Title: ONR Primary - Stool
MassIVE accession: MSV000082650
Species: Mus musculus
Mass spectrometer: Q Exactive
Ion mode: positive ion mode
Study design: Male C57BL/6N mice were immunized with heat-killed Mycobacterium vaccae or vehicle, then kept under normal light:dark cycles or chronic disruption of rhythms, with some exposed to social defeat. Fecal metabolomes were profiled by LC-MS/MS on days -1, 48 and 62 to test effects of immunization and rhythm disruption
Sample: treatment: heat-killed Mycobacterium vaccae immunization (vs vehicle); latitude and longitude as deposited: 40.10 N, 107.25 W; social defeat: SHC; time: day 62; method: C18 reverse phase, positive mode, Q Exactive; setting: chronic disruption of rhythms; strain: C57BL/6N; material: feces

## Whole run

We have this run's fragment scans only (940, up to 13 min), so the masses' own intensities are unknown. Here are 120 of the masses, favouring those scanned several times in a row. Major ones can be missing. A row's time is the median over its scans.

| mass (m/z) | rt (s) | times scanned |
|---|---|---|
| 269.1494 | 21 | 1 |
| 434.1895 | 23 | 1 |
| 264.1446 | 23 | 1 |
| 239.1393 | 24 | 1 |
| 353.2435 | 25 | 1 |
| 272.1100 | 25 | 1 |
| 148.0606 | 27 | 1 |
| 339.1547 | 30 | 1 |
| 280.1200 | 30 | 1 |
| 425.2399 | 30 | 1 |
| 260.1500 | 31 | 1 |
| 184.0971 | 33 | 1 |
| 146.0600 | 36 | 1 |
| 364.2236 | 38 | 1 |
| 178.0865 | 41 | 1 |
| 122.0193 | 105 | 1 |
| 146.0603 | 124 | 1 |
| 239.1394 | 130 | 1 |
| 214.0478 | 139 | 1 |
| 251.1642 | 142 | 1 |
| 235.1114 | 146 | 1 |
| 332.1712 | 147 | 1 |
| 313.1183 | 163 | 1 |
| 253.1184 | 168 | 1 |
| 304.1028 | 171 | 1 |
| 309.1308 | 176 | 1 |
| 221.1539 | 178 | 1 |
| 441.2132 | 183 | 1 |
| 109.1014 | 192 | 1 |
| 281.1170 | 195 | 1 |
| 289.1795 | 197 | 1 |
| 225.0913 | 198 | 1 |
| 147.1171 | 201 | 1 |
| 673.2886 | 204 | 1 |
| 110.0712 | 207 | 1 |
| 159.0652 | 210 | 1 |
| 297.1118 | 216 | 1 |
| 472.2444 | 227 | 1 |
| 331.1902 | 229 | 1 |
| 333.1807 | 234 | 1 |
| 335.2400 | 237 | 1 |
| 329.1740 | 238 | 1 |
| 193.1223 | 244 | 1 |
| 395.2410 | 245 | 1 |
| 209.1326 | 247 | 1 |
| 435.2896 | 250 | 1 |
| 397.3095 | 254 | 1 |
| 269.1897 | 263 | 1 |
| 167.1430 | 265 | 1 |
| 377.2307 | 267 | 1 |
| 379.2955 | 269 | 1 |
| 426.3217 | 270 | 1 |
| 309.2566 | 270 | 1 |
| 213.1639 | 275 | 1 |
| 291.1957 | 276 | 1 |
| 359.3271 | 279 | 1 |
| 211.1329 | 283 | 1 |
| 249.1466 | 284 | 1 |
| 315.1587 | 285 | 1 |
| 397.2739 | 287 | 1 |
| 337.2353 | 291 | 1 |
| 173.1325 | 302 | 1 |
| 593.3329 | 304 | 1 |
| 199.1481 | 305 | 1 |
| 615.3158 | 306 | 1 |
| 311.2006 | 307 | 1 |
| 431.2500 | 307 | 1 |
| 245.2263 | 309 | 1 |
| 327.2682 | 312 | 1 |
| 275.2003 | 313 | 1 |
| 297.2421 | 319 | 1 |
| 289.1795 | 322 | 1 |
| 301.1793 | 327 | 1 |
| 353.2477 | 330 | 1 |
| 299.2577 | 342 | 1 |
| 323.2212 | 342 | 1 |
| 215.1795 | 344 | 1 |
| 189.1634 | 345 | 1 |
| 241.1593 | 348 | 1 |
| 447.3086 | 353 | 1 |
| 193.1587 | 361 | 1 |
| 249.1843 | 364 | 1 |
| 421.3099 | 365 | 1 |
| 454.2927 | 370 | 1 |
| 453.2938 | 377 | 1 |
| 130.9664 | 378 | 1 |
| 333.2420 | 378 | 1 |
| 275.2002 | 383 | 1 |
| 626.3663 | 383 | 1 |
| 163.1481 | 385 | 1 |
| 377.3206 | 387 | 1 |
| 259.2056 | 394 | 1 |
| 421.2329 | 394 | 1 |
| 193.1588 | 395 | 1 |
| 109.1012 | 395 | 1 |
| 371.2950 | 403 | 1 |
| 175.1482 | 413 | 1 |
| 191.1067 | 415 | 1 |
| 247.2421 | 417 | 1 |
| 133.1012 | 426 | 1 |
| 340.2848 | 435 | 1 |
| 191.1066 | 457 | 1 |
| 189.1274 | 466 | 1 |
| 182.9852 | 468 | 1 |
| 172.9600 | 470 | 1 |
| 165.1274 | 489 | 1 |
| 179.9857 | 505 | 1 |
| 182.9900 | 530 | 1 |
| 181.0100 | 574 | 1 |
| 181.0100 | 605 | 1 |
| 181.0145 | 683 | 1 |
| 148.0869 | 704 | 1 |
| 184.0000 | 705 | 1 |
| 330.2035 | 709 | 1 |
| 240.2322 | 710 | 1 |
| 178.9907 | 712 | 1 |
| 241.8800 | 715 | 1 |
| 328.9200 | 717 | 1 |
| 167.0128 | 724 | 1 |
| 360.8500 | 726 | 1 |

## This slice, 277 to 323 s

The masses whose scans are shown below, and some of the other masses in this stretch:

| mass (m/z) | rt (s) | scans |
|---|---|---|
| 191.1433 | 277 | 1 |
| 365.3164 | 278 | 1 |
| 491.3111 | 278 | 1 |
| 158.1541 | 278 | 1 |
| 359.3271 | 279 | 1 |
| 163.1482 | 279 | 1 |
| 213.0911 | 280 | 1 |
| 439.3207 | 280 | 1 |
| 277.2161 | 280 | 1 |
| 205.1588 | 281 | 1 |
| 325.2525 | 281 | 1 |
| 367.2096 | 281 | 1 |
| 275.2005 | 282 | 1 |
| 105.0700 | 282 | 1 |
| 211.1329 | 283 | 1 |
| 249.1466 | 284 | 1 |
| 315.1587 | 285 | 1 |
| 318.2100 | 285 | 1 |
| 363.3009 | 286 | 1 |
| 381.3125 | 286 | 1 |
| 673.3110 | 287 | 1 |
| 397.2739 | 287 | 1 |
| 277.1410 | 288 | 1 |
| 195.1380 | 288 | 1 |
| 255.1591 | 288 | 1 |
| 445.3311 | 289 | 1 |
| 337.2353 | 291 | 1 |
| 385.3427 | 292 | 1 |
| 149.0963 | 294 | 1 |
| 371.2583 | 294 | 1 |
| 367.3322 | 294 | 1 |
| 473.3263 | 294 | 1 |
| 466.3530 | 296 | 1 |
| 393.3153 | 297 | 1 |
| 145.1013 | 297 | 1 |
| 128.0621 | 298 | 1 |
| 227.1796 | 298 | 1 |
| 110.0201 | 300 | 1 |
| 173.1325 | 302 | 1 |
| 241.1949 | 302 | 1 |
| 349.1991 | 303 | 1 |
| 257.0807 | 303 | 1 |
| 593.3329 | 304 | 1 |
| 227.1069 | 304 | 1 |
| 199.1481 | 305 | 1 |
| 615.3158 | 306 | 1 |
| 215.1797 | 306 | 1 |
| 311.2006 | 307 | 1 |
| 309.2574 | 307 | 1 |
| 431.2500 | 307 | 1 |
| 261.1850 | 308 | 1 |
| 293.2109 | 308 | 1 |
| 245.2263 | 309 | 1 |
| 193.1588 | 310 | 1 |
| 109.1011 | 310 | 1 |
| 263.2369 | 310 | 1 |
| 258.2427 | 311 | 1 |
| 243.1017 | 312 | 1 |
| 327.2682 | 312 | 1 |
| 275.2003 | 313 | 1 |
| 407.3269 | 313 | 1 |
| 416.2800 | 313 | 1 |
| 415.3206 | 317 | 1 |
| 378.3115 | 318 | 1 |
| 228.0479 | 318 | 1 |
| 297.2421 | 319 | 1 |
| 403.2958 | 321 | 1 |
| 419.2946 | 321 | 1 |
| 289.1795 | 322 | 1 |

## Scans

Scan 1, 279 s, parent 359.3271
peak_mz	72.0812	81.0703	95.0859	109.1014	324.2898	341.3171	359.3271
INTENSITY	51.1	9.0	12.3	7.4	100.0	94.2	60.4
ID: Likely formula C20H42N2O3 ([M+H]+, ion C20H43N2O3+). Confidence 0.87.
Ranked candidates for C20H42N2O3 [M+H]+: NCCCCNC(=O)CCCCCCCCC(O)CCCCCCO (in silico), p=0.08; NCCCCNC(=O)CCCCCCCC(O)CCCCCCCO (in silico), p=0.07; not listed, p=0.85
Peaks: 359.3271 = C20H43N2O3+ (precursor); 341.3171 = C20H41N2O2+ loss of H2O; 324.2898 = C20H38NO2+ loss of H2O + NH3; 109.1014 = C8H13+; 95.0859 = C7H11+; 81.0703 = C6H9+; 72.0812 = C4H10N+

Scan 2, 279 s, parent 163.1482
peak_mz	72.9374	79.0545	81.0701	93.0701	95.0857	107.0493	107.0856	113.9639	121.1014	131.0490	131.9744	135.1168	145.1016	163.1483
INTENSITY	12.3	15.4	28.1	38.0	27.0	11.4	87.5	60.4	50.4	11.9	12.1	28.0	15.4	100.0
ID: Composition C12H19+; not identified further. Confidence 0.99.
Peaks: 163.1483 = C12H19+ (precursor); 135.1168 = C10H15+ loss of C2H4; 121.1014 = C9H13+ loss of C3H6; 107.0856 = C8H11+ loss of C4H8; 95.0857 = C7H11+ loss of C5H8; 93.0701 = C7H9+ loss of C5H10; 81.0701 = C6H9+ loss of C6H10; 79.0545 = C6H7+ loss of C6H12

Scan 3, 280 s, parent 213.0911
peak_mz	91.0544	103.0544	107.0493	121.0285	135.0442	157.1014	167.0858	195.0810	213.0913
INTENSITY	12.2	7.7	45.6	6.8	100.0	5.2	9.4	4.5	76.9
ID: Composition C14H13O2+; not identified further. Confidence 1.00.
Peaks: 213.0913 = C14H13O2+ (precursor); 195.0810 = C14H11O+ loss of H2O; 167.0858 = C13H11+ loss of CH2O2; 157.1014 = C12H13+ loss of C2O2; 135.0442 = C8H7O2+ loss of C6H6; 121.0285 = C7H5O2+ loss of C7H8; 107.0493 = C7H7O+ loss of C7H6O; 103.0544 = C8H7+ loss of C6H6O2; 91.0544 = C7H7+ loss of C7H6O2

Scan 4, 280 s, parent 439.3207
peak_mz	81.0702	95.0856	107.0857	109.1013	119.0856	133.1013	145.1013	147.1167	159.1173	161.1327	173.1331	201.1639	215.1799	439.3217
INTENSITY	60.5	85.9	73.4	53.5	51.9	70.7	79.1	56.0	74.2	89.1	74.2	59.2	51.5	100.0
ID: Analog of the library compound (CC(=CCCC(C)C1CCC2(C)C3=CCC4C(C)(C)C(=O)CCC4(C)C3CCC12C)C(=O)O); mass difference -16.0313, -CH4. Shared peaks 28, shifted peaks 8. Formula C29H42O3, [M+H]+. The formula is firmer than the structure.
Peaks: 439.3217 = C29H43O3+ (precursor); 215.1799 = C16H23+; 201.1639 = C15H21+; 173.1331 = C13H17+; 161.1327 = C12H17+; 159.1173 = C12H15+; 147.1167 = C11H15+; 145.1013 = C11H13+; 133.1013 = C10H13+; 119.0856 = C9H11+; 109.1013 = C8H13+; 107.0857 = C8H11+; 95.0856 = C7H11+; 81.0702 = C6H9+

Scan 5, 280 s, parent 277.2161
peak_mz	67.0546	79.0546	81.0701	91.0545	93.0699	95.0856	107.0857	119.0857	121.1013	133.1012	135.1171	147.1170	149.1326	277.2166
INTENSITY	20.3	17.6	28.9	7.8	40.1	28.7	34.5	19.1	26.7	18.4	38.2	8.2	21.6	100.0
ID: Composition C18H29O2+; not identified further. Confidence 1.00.
Peaks: 277.2166 = C18H29O2+ (precursor); 149.1326 = C11H17+ loss of C7H12O2; 147.1170 = C11H15+ loss of C7H14O2; 135.1171 = C10H15+ loss of C8H14O2; 133.1012 = C10H13+ loss of C8H16O2; 121.1013 = C9H13+ loss of C9H16O2; 119.0857 = C9H11+ loss of C9H18O2; 107.0857 = C8H11+ loss of C10H18O2; 95.0856 = C7H11+ loss of C11H18O2; 93.0699 = C7H9+ loss of C11H20O2; 91.0545 = C7H7+ loss of C11H22O2; 81.0701 = C6H9+ loss of C12H20O2; 79.0546 = C6H7+ loss of C12H22O2; 67.0546 = C5H7+

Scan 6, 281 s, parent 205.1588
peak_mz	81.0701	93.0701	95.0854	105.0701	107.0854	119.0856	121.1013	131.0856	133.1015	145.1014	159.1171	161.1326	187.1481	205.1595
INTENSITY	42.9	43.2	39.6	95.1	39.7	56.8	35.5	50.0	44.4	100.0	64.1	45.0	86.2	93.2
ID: Composition C14H21O+; not identified further. Confidence 1.00.
Peaks: 205.1595 = C14H21O+ (precursor); 187.1481 = C14H19+ loss of H2O; 161.1326 = C12H17+ loss of C2H4O; 159.1171 = C12H15+ loss of C2H6O; 145.1014 = C11H13+ loss of C3H8O; 133.1015 = C10H13+ loss of C4H8O; 131.0856 = C10H11+ loss of C4H10O; 121.1013 = C9H13+ loss of C5H8O; 119.0856 = C9H11+ loss of C5H10O; 107.0854 = C8H11+ loss of C6H10O; 105.0701 = C8H9+ loss of C6H12O; 95.0854 = C7H11+ loss of C7H10O; 93.0701 = C7H9+ loss of C7H12O; 81.0701 = C6H9+ loss of C8H12O

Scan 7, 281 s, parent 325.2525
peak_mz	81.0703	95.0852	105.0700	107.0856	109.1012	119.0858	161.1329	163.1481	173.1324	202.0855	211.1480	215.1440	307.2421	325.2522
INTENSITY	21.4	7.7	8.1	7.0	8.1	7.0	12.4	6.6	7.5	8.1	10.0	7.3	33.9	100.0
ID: Composition C23H33O+; not identified further. Confidence 0.99. Class: Steroids and steroid derivatives.
Ranked candidates for C23H36O3 [M+H-2H2O]+: CC(=CC(=O)O)C1CCC2C3CCC4CC(O)CCC4(C)C3CCC12C, p=0.05; CC12CCC(O)CC1CCC1C2CCC2(C)C(C3CCC(=O)O3)CCC12, p=0.03; CC12CCCCC1CCC1C2CC(=O)C2(C)C(CCCC(=O)O)CCC12, p=0.03; not listed, p=0.89
Peaks: 325.2522 = C23H33O+ (precursor); 307.2421 = C23H31+ loss of H2O; 215.1440 = C15H19O+ loss of C8H14; 211.1480 = C16H19+ loss of C7H14O; 173.1324 = C13H17+ loss of C10H16O; 163.1481 = C12H19+ loss of C11H14O; 161.1329 = C12H17+ loss of C11H16O; 119.0858 = C9H11+; 109.1012 = C8H13+; 107.0856 = C8H11+; 105.0700 = C8H9+; 95.0852 = C7H11+; 81.0703 = C6H9+

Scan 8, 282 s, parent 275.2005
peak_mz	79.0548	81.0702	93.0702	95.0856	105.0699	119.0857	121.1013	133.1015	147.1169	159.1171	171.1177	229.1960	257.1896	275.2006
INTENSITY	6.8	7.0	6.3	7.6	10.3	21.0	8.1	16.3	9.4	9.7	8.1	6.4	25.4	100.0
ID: Composition C18H27O2+; not identified further. Confidence 1.00.
Peaks: 275.2006 = C18H27O2+ (precursor); 257.1896 = C18H25O+ loss of H2O; 229.1960 = C17H25+ loss of CH2O2; 171.1177 = C13H15+ loss of C5H12O2; 159.1171 = C12H15+ loss of C6H12O2; 147.1169 = C11H15+ loss of C7H12O2; 133.1015 = C10H13+ loss of C8H14O2; 121.1013 = C9H13+ loss of C9H14O2; 119.0857 = C9H11+ loss of C9H16O2; 105.0699 = C8H9+ loss of C10H18O2; 95.0856 = C7H11+ loss of C11H16O2; 93.0702 = C7H9+ loss of C11H18O2; 81.0702 = C6H9+ loss of C12H18O2; 79.0548 = C6H7+ loss of C12H20O2

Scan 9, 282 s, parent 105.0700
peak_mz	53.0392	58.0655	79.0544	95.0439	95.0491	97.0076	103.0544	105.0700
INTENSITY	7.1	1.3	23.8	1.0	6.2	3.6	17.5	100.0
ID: Composition C8H9+; not identified further. Possibly formed in the source. Confidence 1.00.
Peaks: 105.0700 = C8H9+ (precursor); 79.0544 = C6H7+ loss of C2H2; 53.0392 = C4H5+ loss of C4H4

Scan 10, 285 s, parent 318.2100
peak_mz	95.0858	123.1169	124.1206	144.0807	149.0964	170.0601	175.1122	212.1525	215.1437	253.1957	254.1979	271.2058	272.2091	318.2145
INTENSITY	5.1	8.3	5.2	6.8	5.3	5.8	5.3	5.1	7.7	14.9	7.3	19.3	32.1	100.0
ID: Small ions: 123.1169 C9H15+, 95.0858 C7H11+.

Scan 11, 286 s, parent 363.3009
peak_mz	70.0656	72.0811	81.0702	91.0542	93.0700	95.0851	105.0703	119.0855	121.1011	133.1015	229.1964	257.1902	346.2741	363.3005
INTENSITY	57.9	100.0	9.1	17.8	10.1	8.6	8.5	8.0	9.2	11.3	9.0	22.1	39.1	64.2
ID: Ion formula probably C22H39N2O2+. Confidence 0.89.
Peaks: 363.3005 = C22H39N2O2+ (precursor); 346.2741 = C22H36NO2+ loss of NH3; 229.1964 = C17H25+ loss of C5H14N2O2; 133.1015 = C10H13+; 121.1011 = C9H13+; 119.0855 = C9H11+; 105.0703 = C8H9+; 95.0851 = C7H11+; 93.0700 = C7H9+; 91.0542 = C7H7+; 81.0702 = C6H9+; 72.0811 = C4H10N+; 70.0656 = C4H8N+

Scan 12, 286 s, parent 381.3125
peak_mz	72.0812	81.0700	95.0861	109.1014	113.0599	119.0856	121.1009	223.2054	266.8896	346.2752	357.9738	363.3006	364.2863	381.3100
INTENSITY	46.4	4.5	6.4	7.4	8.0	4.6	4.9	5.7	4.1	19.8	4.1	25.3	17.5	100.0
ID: Composition C22H41N2O3+; not identified further. Confidence 0.99.
Peaks: 381.3100 = C22H41N2O3+ (precursor); 364.2863 = C22H38NO3+ loss of NH3; 363.3006 = C22H39N2O2+ loss of H2O; 346.2752 = C22H36NO2+ loss of H2O + NH3; 223.2054 = C15H27O+ loss of C7H14N2O2; 121.1009 = C9H13+; 119.0856 = C9H11+; 113.0599 = C6H9O2+; 109.1014 = C8H13+; 95.0861 = C7H11+; 81.0700 = C6H9+; 72.0812 = C4H10N+

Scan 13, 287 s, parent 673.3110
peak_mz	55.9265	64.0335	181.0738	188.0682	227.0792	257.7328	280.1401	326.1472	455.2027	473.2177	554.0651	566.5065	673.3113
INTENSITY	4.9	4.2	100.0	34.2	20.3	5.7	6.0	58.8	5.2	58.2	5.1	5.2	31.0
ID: Likely formula C37H42N6O5 ([M+Na]+, ion C37H42N6NaO5+). Confidence 0.84.
Peaks: 673.3113 = C37H42N6NaO5+ (precursor); 280.1401 = C12H18N5O3+; 227.0792 = C11H12N2NaO2+; 188.0682 = C9H11NNaO2+; 181.0738 = C10H10N2Na+

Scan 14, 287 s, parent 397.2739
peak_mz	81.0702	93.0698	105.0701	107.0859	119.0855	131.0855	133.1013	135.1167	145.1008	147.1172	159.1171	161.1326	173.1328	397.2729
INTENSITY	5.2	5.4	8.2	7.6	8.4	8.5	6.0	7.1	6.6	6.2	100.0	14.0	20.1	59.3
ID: Ion formula probably C26H37O3+. Confidence 0.58.
Peaks: 397.2729 = C26H37O3+ (precursor); 173.1328 = C13H17+; 161.1326 = C12H17+; 159.1171 = C12H15+; 147.1172 = C11H15+; 145.1008 = C11H13+; 135.1167 = C10H15+; 133.1013 = C10H13+; 131.0855 = C10H11+; 119.0855 = C9H11+; 107.0859 = C8H11+; 105.0701 = C8H9+; 93.0698 = C7H9+; 81.0702 = C6H9+

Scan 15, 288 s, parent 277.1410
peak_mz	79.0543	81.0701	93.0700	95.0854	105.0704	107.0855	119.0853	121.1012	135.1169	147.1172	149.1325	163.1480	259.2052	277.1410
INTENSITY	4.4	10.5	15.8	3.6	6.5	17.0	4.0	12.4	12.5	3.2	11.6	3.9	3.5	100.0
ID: Likely formula C14H22O4 ([M+Na]+, ion C14H22NaO4+). Confidence 0.88.
Peaks: 277.1410 = C14H22NaO4+ (precursor); 163.1480 = C12H19+ loss of C2H3NaO4; 149.1325 = C11H17+ loss of C3H5NaO4; 147.1172 = C11H15+ loss of C3H7NaO4; 135.1169 = C10H15+ loss of C4H7NaO4; 121.1012 = C9H13+ loss of C5H9NaO4; 119.0853 = C9H11+ loss of C5H11NaO4; 107.0855 = C8H11+ loss of C6H11NaO4; 105.0704 = C8H9+ loss of C6H13NaO4; 95.0854 = C7H11+ loss of C7H11NaO4; 93.0700 = C7H9+ loss of C7H13NaO4; 81.0701 = C6H9+ loss of C8H13NaO4; 79.0543 = C6H7+ loss of C8H15NaO4

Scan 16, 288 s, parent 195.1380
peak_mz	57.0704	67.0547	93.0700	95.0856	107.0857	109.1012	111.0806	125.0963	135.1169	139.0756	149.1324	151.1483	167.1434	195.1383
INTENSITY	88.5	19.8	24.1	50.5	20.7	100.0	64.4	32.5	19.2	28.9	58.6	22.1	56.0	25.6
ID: Composition C12H19O2+; not identified further. Confidence 1.00.
Peaks: 195.1383 = C12H19O2+ (precursor); 167.1434 = C11H19O+ loss of CO; 151.1483 = C11H19+ loss of CO2; 149.1324 = C11H17+ loss of CH2O2; 139.0756 = C8H11O2+ loss of C4H8; 135.1169 = C10H15+ loss of C2H4O2; 125.0963 = C8H13O+ loss of C4H6O; 111.0806 = C7H11O+ loss of C5H8O; 109.1012 = C8H13+ loss of C4H6O2; 107.0857 = C8H11+ loss of C4H8O2; 95.0856 = C7H11+ loss of C5H8O2; 93.0700 = C7H9+ loss of C5H10O2; 67.0547 = C5H7+ loss of C7H12O2; 57.0704 = C4H9+ loss of C8H10O2

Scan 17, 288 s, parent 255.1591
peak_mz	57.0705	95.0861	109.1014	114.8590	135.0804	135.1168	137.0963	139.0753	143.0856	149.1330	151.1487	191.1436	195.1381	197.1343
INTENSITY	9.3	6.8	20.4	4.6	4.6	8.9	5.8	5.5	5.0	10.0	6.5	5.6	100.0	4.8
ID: Comes out with scan 15, and together they fit one molecule, C14H22O4, as [M+Na]+ there and [M+H]+ here. The ion is then C14H23O4+.
Peaks: 195.1381 = C12H19O2+ loss of C2H4O2; 191.1436 = C13H19O+ loss of CH2O2 + H2O; 151.1487 = C11H19+ loss of C3H4O4; 149.1330 = C11H17+ loss of C3H6O4; 143.0856 = C11H11+; 139.0753 = C8H11O2+ loss of C6H12O2; 137.0963 = C9H13O+ loss of C5H10O3; 135.1168 = C10H15+ loss of C4H8O4; 135.0804 = C9H11O+ loss of C5H12O3; 109.1014 = C8H13+ loss of C6H10O4; 95.0861 = C7H11+ loss of C7H12O4; 57.0705 = C4H9+ loss of C10H14O4

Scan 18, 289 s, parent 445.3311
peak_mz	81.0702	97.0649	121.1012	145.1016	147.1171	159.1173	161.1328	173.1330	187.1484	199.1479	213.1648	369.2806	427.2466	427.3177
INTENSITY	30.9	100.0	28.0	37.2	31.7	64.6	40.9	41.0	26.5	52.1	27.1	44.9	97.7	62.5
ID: Likely formula C28H44O4 ([M+H]+, ion C28H45O4+). Confidence 0.74.
Peaks: 369.2806 = C25H37O2+ loss of C3H8O2; 213.1648 = C16H21+; 199.1479 = C15H19+; 187.1484 = C14H19+; 173.1330 = C13H17+; 161.1328 = C12H17+; 159.1173 = C12H15+; 147.1171 = C11H15+; 145.1016 = C11H13+; 121.1012 = C9H13+; 97.0649 = C6H9O+; 81.0702 = C6H9+

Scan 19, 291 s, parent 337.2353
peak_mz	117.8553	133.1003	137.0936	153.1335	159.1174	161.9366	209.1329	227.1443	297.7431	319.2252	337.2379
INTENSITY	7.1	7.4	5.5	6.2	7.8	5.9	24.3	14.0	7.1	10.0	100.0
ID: Losses from the precursor: H2O to 319.2252.

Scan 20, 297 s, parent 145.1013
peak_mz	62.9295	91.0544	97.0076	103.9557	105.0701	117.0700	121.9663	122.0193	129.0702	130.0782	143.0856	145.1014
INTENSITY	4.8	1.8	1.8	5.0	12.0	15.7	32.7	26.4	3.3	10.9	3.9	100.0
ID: Composition C11H13+; not identified further. A better scan would help confirm this.

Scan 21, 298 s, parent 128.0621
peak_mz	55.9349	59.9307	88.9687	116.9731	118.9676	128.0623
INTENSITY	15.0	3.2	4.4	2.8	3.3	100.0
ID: Likely inorganic or metal-containing ion. Confidence 0.80.

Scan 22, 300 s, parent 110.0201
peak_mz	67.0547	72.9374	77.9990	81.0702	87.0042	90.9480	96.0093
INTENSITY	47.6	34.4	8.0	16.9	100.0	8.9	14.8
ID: Likely inorganic or metal-containing ion. A better scan would help confirm this. Confidence 0.90.

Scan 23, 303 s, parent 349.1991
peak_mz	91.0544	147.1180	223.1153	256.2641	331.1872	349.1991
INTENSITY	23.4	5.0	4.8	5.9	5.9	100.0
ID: Ion formula probably C18H30NaO5+. This ion alone may not settle the call. Confidence 0.75.
Peaks: 349.1991 = C18H30NaO5+ (precursor); 331.1872 = C18H28NaO4+ loss of H2O; 147.1180 = C11H15+; 91.0544 = C7H7+

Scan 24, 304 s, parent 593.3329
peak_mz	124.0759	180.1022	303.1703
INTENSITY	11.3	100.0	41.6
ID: [M+H]+ of C33H44N4O6, probably Urobilinogen, CCC1=C(C)C(Cc2[nH]c(Cc3[nH]c(CC4NC(=O)C(C)=C4CC)c(C)c3CCC(=O)O)c(CCC(=O)O)c2C)NC1=O. Confidence 0.70.
Ranked candidates for C33H44N4O6 [M+H]+: Urobilinogen, CCC1=C(C)C(Cc2[nH]c(Cc3[nH]c(CC4NC(=O)C(C)=C4CC)c(C)c3CCC(=O)O)c(CCC(=O)O)c2C)NC1=O, p=0.70; CCC1=C(C)C(Cc2[nH]c(Cc3[nH]c(CC4NC(=O)C(CC)=C4C)c(C)c3CCC(=O)O)c(CCC(=O)O)c2C)NC1=O, p=0.06; not listed, p=0.24
Peaks: 303.1703 = C17H23N2O3+; 180.1022 = C10H14NO2+; 124.0759 = C7H10NO+

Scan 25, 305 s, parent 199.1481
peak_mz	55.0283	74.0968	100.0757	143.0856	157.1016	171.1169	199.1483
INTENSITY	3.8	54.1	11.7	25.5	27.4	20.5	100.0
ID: Composition C15H19+; not identified further. Possibly formed in the source. Confidence 1.00.
Peaks: 199.1483 = C15H19+ (precursor); 171.1169 = C13H15+ loss of C2H4; 157.1016 = C12H13+ loss of C3H6; 143.0856 = C11H11+ loss of C4H8

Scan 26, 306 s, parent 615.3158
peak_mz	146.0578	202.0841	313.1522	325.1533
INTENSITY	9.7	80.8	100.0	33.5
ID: Appears at about the same time as scan 24, and together they fit one molecule, C33H44N4O6, as [M+H]+ there and [M+Na]+ here. [M+Na]+ of C33H44N4O6, probably Urobilinogen, CCC1=C(C)C(Cc2[nH]c(Cc3[nH]c(CC4NC(=O)C(C)=C4CC)c(C)c3CCC(=O)O)c(CCC(=O)O)c2C)NC1=O. Confidence 0.73.
Ranked candidates for C33H44N4O6 [M+Na]+: Urobilinogen, CCC1=C(C)C(Cc2[nH]c(Cc3[nH]c(CC4NC(=O)C(C)=C4CC)c(C)c3CCC(=O)O)c(CCC(=O)O)c2C)NC1=O, p=0.73; CCC1=C(C)C(Cc2[nH]c(Cc3[nH]c(CC4NC(=O)C(CC)=C4C)c(C)c3CCC(=O)O)c(CCC(=O)O)c2C)NC1=O, p=0.08; not listed, p=0.19
Peaks: 325.1533 = C17H22N2NaO3+; 202.0841 = C10H13NNaO2+; 146.0578 = C7H9NNaO+

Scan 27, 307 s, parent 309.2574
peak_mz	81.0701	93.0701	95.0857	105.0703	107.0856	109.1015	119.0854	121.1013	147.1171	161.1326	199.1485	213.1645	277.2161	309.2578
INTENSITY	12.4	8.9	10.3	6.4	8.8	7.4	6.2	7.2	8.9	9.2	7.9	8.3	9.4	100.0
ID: Ion formula probably C23H33+. A better scan would help confirm this. Confidence 0.77.
Peaks: 309.2578 = C23H33+ (precursor); 213.1645 = C16H21+ loss of C7H12; 199.1485 = C15H19+ loss of C8H14; 161.1326 = C12H17+ loss of C11H16; 147.1171 = C11H15+ loss of C12H18; 121.1013 = C9H13+ loss of C14H20; 119.0854 = C9H11+ loss of C14H22; 109.1015 = C8H13+; 107.0856 = C8H11+; 105.0703 = C8H9+; 95.0857 = C7H11+; 93.0701 = C7H9+; 81.0701 = C6H9+

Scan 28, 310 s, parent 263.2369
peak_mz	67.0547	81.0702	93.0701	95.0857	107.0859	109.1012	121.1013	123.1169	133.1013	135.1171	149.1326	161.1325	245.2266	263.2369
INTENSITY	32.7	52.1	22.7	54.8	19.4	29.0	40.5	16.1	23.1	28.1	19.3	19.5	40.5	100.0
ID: Composition C18H31O+; not identified further. Confidence 1.00.
Peaks: 263.2369 = C18H31O+ (precursor); 245.2266 = C18H29+ loss of H2O; 161.1325 = C12H17+ loss of C6H14O; 149.1326 = C11H17+ loss of C7H14O; 135.1171 = C10H15+ loss of C8H16O; 133.1013 = C10H13+ loss of C8H18O; 123.1169 = C9H15+ loss of C9H16O; 121.1013 = C9H13+ loss of C9H18O; 109.1012 = C8H13+ loss of C10H18O; 107.0859 = C8H11+ loss of C10H20O; 95.0857 = C7H11+ loss of C11H20O; 93.0701 = C7H9+ loss of C11H22O; 81.0702 = C6H9+ loss of C12H22O; 67.0547 = C5H7+ loss of C13H24O

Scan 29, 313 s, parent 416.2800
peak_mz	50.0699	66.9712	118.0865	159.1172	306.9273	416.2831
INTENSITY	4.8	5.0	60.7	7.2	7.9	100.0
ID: Small ions: 159.1172 C12H15+, 118.0865 C5H12NO2+. Tentative formulas, best first: C25H38NO4+ 0.45.

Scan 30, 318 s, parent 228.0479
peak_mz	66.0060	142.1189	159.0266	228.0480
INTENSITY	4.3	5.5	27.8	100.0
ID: Ion formula probably C13H10NOS+. Confidence 0.68.
Peaks: 228.0480 = C13H10NOS+ (precursor); 159.0266 = C10H7S+ loss of C3H3NO

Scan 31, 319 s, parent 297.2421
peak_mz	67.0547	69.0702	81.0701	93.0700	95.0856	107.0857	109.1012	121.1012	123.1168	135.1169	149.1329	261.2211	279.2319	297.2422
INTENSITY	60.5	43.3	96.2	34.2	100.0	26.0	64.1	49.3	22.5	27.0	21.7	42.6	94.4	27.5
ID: Tentatively the lipid FA 18:1;O2 (C18H34O4, [M+H-H2O]+). Confidence 0.55.
Peaks: 297.2422 = C18H33O3+ (precursor); 279.2319 = C18H31O2+ loss of H2O; 261.2211 = C18H29O+ loss of 2 H2O; 149.1329 = C11H17+ loss of C7H16O3; 135.1169 = C10H15+ loss of C8H18O3; 123.1168 = C9H15+ loss of C9H18O3; 121.1012 = C9H13+ loss of C9H20O3; 109.1012 = C8H13+ loss of C10H20O3; 107.0857 = C8H11+ loss of C10H22O3; 95.0856 = C7H11+; 93.0700 = C7H9+; 81.0701 = C6H9+; 69.0702 = C5H9+; 67.0547 = C5H7+

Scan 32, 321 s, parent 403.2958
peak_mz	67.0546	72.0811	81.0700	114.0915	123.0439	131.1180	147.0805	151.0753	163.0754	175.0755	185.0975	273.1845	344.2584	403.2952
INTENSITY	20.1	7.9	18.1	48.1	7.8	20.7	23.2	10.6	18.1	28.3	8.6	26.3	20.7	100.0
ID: Ion formula probably C24H39N2O3+. Confidence 0.52.
Peaks: 403.2952 = C24H39N2O3+ (precursor); 344.2584 = C22H34NO2+ loss of C2H5NO; 273.1845 = C18H25O2+ loss of C6H14N2O; 175.0755 = C11H11O2+; 163.0754 = C10H11O2+; 151.0753 = C9H11O2+; 147.0805 = C10H11O+; 131.1180 = C6H15N2O+; 123.0439 = C7H7O2+; 114.0915 = C6H12NO+; 81.0700 = C6H9+; 72.0811 = C4H10N+; 67.0546 = C5H7+

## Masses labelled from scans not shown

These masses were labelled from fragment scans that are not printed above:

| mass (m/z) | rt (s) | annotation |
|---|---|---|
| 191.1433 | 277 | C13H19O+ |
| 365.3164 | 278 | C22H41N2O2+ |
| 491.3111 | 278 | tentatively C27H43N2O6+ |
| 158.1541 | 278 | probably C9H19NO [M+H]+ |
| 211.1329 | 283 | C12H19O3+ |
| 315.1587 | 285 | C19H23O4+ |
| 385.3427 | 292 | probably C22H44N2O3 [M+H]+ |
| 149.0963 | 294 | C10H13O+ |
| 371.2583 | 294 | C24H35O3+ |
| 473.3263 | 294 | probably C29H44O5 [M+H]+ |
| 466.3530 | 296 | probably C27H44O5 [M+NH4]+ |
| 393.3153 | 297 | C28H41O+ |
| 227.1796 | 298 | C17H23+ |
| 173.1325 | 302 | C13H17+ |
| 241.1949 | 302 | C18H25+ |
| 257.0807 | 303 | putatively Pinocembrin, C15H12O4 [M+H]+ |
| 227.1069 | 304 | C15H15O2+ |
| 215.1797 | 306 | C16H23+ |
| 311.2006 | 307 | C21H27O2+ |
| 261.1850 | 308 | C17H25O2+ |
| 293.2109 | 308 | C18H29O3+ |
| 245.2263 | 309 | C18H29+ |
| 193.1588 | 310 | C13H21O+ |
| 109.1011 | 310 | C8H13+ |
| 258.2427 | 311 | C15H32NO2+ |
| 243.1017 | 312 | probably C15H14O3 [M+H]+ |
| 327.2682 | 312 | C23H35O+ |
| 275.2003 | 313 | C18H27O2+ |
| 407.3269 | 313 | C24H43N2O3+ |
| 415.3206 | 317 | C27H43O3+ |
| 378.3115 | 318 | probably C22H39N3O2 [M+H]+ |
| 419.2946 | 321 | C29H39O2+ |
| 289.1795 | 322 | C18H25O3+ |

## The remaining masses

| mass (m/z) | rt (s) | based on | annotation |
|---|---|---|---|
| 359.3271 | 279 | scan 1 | probably C20H42N2O3 [M+H]+ |
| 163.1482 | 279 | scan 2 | C12H19+ |
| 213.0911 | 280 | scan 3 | C14H13O2+ |
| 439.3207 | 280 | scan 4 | probably C29H42O3 [M+H]+ |
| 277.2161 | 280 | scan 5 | C18H29O2+ |
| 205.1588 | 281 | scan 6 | C14H21O+ |
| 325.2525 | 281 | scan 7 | C23H33O+ |
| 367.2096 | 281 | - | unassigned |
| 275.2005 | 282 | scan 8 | C18H27O2+ |
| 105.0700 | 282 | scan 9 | C8H9+ |
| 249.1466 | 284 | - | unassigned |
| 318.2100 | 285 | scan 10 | unassigned |
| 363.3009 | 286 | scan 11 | tentatively C22H39N2O2+ |
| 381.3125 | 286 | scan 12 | C22H41N2O3+ |
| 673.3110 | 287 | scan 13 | probably C37H42N6O5 [M+Na]+ |
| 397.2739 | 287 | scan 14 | tentatively C26H37O3+ |
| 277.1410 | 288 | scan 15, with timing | probably [M+Na]+ of the molecule that gives 255.1591 (C14H22O4) |
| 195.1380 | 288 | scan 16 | C12H19O2+ |
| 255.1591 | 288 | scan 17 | probably C14H22O4 [M+H]+ |
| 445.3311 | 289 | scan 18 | probably C28H44O4 [M+H]+ |
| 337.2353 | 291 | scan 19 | unassigned |
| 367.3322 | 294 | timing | probably [M+H-H2O]+ of the molecule that gives 385.3427 (C22H44N2O3) |
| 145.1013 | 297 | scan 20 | probably C11H13+ |
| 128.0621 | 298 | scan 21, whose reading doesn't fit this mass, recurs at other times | unassigned (perhaps background, or a peak's tail) |
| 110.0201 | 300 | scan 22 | probably an inorganic or metal-containing ion |
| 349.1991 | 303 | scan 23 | tentatively C18H30NaO5+ |
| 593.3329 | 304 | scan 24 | likely Urobilinogen, C33H44N4O6 [M+H]+ |
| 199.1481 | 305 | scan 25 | C15H19+ |
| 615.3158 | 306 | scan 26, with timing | probably [M+Na]+ of the molecule that gives 593.3329 (likely Urobilinogen) |
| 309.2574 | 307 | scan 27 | tentatively C23H33+ |
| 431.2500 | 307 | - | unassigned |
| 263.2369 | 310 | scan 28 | C18H31O+ |
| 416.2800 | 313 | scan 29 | unassigned |
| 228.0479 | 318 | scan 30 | tentatively C13H10NOS+ |
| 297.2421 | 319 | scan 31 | tentatively FA 18:1;O2, C18H34O4 [M+H-H2O]+ |
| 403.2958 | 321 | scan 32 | tentatively C24H39N2O3+ |

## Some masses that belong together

- At 288 s, 2 masses probably come from one molecule, C14H22O4: 255.1591 [M+H]+ and 277.1410 [M+Na]+.
- At 292 s, 2 masses probably come from one molecule, C22H44N2O3: 385.3427 [M+H]+ and 367.3322 [M+H-H2O]+.
- At 304 s, 2 masses probably come from one molecule, likely Urobilinogen (C33H44N4O6): 593.3329 [M+H]+ and 615.3158 [M+Na]+.